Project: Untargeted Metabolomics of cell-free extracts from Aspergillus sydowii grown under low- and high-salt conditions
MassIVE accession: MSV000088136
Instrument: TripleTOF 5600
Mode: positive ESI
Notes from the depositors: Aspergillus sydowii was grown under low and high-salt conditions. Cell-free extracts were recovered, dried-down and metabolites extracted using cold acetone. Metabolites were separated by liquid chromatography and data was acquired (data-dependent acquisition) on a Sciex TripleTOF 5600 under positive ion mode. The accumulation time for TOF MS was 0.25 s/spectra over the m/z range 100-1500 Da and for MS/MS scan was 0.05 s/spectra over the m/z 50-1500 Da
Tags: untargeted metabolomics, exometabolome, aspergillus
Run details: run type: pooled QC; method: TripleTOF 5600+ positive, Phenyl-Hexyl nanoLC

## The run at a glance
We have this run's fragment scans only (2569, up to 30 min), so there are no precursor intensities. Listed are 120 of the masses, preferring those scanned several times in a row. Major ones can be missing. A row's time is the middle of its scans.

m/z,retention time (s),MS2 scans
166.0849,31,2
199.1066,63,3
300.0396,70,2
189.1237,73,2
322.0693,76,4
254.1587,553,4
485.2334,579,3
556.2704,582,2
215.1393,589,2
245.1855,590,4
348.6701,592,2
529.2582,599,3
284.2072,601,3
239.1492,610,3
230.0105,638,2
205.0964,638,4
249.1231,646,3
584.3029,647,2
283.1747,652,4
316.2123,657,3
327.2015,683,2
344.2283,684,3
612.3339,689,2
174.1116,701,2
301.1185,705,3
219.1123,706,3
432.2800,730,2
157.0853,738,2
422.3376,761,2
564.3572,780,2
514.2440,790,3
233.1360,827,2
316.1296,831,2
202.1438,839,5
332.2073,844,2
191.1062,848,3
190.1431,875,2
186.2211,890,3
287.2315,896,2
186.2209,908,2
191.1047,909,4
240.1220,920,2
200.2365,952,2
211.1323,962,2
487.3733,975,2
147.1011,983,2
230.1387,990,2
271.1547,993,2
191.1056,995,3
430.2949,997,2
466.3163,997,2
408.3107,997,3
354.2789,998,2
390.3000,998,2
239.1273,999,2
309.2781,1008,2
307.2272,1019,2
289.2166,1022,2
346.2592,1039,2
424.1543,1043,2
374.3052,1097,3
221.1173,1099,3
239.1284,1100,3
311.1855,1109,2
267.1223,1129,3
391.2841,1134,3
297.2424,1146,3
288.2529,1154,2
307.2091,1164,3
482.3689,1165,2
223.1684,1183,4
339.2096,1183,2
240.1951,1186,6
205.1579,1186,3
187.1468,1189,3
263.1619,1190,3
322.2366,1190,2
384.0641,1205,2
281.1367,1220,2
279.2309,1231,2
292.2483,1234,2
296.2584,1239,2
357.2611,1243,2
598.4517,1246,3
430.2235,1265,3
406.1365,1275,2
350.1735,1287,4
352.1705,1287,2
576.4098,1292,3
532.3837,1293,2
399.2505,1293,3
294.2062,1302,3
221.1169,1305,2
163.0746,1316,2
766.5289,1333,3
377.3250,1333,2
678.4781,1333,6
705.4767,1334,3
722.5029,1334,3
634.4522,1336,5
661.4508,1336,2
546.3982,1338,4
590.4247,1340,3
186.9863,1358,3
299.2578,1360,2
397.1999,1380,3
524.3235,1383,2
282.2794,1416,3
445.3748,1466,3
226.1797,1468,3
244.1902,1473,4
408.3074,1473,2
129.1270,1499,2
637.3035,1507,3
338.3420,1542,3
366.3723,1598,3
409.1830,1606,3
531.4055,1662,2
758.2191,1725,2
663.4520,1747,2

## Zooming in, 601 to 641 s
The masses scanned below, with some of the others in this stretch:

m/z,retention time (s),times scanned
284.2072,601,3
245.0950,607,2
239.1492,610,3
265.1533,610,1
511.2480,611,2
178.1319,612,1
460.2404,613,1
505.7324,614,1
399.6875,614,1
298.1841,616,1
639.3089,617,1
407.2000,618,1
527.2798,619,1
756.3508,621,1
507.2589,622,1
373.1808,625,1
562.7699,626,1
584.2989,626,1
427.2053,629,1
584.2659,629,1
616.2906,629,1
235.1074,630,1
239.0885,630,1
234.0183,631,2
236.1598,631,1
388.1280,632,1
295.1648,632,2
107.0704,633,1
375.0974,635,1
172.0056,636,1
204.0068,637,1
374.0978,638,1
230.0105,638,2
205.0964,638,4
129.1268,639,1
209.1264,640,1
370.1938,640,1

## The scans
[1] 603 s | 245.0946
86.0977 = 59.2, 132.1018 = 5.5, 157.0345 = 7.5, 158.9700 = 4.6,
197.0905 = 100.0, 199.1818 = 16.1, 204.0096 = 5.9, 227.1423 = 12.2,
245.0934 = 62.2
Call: Composition C10H17N2O3S+; not identified further. This scan alone may not settle the call.

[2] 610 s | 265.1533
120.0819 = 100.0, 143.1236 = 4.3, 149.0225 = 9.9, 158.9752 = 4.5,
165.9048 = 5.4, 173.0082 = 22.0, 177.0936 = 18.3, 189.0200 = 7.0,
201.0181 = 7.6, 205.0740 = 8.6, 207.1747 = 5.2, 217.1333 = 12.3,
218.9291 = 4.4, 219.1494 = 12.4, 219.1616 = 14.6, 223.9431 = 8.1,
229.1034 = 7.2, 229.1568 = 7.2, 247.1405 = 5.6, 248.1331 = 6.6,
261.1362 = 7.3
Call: Losses from the precursor: CH2O2 to 219.1494. Ranked ion formulas (unconfirmed): C14H21N2O3+ 0.77. If right, neutral C14H20N2O3, [M+H]+. If C14H21N2O3+: assigned product ions: 219.1494 C13H19N2O+, 217.1333 C13H17N2O+, 149.0225 C8H5O3+, 120.0819 C8H10N+. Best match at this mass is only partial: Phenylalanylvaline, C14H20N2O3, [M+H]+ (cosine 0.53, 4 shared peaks).

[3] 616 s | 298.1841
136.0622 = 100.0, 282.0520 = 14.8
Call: Ranked ion formulas (unconfirmed): C12H28NO7+ 0.12. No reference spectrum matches.

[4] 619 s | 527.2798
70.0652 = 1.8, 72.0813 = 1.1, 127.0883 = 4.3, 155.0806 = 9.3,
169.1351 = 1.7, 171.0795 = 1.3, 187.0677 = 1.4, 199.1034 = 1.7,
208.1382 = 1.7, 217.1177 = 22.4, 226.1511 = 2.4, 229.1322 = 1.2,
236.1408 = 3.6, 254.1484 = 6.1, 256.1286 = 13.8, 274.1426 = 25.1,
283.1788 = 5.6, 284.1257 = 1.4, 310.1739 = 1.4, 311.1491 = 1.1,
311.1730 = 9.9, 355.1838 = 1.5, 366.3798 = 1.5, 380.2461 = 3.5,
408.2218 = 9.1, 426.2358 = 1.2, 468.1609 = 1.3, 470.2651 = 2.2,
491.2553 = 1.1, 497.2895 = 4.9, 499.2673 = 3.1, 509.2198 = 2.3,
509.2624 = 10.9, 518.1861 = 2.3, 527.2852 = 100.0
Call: C23H39N6O8+; most likely C23H38N6O8 as [M+H]+. No structure assigned. Estimated probability 0.83.
Peak assignments:
- m/z 70.0652 C4H8N+
- m/z 72.0813 C4H10N+
- m/z 127.0883 C6H11N2O+
- m/z 169.1351 C9H17N2O+
- m/z 199.1034 C4H15N4O5+
- m/z 217.1177 C9H17N2O4+
- m/z 226.1511 C6H20N5O4+
- m/z 236.1408 C12H18N3O2+
- m/z 256.1286 C11H18N3O4+
- m/z 284.1257 C12H18N3O5+
- m/z 426.2358 C19H32N5O6+
- m/z 470.2651 C21H36N5O7+
- m/z 527.2852 precursor
Chance of each structure for C23H38N6O8 [M+H]+:
- 11% CC(C)C(NC(=O)C1CCCN1C(=O)CN)C(=O)NCC(=O)N1CCCC1C(=O)NC(C(=O)O)C(C)O (in silico)
- 89% not listed

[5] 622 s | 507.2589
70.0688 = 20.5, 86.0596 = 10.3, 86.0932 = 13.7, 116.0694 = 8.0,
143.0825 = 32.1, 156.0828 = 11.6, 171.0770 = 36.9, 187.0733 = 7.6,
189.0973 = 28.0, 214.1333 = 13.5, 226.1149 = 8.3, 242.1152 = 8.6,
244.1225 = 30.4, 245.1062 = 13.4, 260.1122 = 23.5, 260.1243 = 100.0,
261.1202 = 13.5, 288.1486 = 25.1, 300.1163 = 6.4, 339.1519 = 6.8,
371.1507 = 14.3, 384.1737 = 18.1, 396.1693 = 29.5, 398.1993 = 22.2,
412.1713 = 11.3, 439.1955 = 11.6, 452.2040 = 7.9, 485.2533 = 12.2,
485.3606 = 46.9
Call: Losses from the precursor: C5H8 to 439.1955. Small ions: 116.0694 C5H10NO2+, 86.0596 C4H8NO+. No formula scored well. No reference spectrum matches.

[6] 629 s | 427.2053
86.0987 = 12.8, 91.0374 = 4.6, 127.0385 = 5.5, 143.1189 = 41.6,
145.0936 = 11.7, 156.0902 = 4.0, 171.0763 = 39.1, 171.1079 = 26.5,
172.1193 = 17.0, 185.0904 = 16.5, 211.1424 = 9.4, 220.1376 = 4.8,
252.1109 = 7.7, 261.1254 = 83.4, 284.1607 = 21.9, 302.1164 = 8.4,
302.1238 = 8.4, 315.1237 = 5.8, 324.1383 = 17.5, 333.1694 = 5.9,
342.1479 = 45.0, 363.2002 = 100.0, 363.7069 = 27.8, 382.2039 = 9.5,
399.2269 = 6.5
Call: No formula scored well. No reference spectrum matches.

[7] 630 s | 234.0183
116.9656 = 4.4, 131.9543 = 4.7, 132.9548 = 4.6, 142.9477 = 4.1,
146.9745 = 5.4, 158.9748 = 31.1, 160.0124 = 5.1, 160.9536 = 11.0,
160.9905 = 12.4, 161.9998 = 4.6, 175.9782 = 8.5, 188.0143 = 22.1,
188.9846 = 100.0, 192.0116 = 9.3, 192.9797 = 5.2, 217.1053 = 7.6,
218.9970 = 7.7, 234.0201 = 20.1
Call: Likely inorganic or metal-containing ion. Estimated probability 0.80.

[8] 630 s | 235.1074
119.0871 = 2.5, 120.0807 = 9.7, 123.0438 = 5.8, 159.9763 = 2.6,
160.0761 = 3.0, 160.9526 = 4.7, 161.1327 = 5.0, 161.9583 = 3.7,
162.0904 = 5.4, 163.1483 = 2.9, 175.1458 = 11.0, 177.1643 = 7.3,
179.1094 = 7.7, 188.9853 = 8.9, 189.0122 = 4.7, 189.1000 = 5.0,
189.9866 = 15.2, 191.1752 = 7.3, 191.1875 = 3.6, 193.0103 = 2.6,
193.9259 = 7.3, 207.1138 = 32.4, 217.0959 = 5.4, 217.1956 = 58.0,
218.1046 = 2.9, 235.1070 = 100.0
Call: Tentative composition C12H15N2O3+.

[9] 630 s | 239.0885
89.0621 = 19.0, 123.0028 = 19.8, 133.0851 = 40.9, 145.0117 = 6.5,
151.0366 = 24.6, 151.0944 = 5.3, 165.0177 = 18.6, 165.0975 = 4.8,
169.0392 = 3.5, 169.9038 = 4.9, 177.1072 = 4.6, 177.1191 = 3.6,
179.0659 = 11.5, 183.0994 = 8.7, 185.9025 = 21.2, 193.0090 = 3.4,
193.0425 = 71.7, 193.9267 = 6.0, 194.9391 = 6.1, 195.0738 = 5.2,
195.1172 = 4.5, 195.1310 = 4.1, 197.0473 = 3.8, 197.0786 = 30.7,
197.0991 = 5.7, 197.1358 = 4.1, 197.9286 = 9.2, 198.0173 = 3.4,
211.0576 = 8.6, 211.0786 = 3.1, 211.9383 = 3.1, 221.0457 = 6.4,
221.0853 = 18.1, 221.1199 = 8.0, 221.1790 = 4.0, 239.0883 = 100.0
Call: Losses from the precursor: C2H4 to 211.0576, C2H2O to 197.0786. No formula scored well. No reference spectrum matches.

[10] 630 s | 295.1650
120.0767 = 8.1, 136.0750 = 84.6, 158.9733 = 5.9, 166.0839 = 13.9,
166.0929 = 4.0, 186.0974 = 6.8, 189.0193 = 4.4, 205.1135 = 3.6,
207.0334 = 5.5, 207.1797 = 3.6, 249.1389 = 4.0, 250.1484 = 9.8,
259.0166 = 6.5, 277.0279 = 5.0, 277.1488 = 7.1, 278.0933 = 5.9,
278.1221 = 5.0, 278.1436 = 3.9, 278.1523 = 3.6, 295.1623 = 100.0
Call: No formula scored well. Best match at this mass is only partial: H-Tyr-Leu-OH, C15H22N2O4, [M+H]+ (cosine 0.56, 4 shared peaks).

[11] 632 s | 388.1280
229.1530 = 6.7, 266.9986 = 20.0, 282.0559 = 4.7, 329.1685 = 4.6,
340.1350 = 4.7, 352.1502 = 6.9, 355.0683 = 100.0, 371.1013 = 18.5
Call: Likely siloxane background ion. This scan alone may not settle the call. Estimated probability 0.93.

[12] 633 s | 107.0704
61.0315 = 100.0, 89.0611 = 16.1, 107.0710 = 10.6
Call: C4H11O3+; most likely C4H10O3 as [M+H]+. No structure assigned. Much of the strong signal is not assigned to this ion.

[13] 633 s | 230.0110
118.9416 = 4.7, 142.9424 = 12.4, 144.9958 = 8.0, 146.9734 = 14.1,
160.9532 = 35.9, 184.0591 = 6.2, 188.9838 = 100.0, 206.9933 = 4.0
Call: Likely inorganic or metal-containing ion. Estimated probability 0.80.

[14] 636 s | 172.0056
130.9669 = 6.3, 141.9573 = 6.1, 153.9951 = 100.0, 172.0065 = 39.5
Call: Losses from the precursor: H2O to 153.9951. Ranked ion formulas (unconfirmed): C6H6NO3S+ 0.90. If right, neutral C6H5NO3S, [M+H]+. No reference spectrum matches.

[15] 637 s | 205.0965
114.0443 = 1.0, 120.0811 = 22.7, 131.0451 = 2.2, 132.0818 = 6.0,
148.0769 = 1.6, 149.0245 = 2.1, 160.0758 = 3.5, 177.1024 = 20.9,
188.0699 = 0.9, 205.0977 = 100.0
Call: [M+H]+ of C11H12N2O2; a weak lead is O=C1CNC(=O)C(Cc2ccccc2)N1 or something close to it. Estimated probability 0.56.
Peak assignments:
- m/z 120.0811 C8H10N+
- m/z 132.0818 C9H10N+
- m/z 148.0769 C9H10NO+
- m/z 160.0758 C10H10NO+
- m/z 177.1024 C10H13N2O+
- m/z 188.0699 C11H10NO2+
- m/z 205.0977 precursor

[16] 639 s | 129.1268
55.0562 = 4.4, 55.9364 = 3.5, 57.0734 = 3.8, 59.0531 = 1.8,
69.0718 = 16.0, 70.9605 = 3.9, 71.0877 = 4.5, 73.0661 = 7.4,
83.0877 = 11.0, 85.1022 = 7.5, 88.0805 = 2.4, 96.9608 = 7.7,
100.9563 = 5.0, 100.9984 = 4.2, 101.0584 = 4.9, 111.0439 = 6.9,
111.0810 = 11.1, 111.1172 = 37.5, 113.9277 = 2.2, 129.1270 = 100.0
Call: Tentative composition C8H17O+.

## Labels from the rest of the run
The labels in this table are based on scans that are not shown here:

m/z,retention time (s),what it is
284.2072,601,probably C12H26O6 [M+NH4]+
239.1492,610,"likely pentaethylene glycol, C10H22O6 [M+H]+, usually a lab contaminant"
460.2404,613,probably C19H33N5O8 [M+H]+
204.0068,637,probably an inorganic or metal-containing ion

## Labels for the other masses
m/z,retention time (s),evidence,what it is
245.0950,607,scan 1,probably C10H17N2O3S+
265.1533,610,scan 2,not assigned
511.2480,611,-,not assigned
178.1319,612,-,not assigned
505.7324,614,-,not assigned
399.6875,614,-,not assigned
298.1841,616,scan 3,not assigned
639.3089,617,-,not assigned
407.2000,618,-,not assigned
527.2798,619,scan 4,probably C23H38N6O8 [M+H]+
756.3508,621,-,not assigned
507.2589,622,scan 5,not assigned
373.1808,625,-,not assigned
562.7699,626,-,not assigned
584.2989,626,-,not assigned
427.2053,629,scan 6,not assigned
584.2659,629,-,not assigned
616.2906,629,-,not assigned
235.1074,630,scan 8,tentatively C12H15N2O3+
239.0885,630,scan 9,not assigned
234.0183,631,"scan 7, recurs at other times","probably an inorganic or metal-containing ion (perhaps background, or a peak's tail)"
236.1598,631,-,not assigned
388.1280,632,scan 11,probably a siloxane background ion
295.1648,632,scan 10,not assigned
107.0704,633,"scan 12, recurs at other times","probably C4H10O3 [M+H]+ (the spectrum may be mixed) (perhaps background, or a peak's tail)"
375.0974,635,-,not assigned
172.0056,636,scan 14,not assigned
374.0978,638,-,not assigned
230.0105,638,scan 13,probably an inorganic or metal-containing ion
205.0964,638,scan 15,"tentatively O=C1CNC(=O)C(Cc2ccccc2)N1 or an isomer, C11H12N2O2 [M+H]+"
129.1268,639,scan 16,tentatively C8H17O+
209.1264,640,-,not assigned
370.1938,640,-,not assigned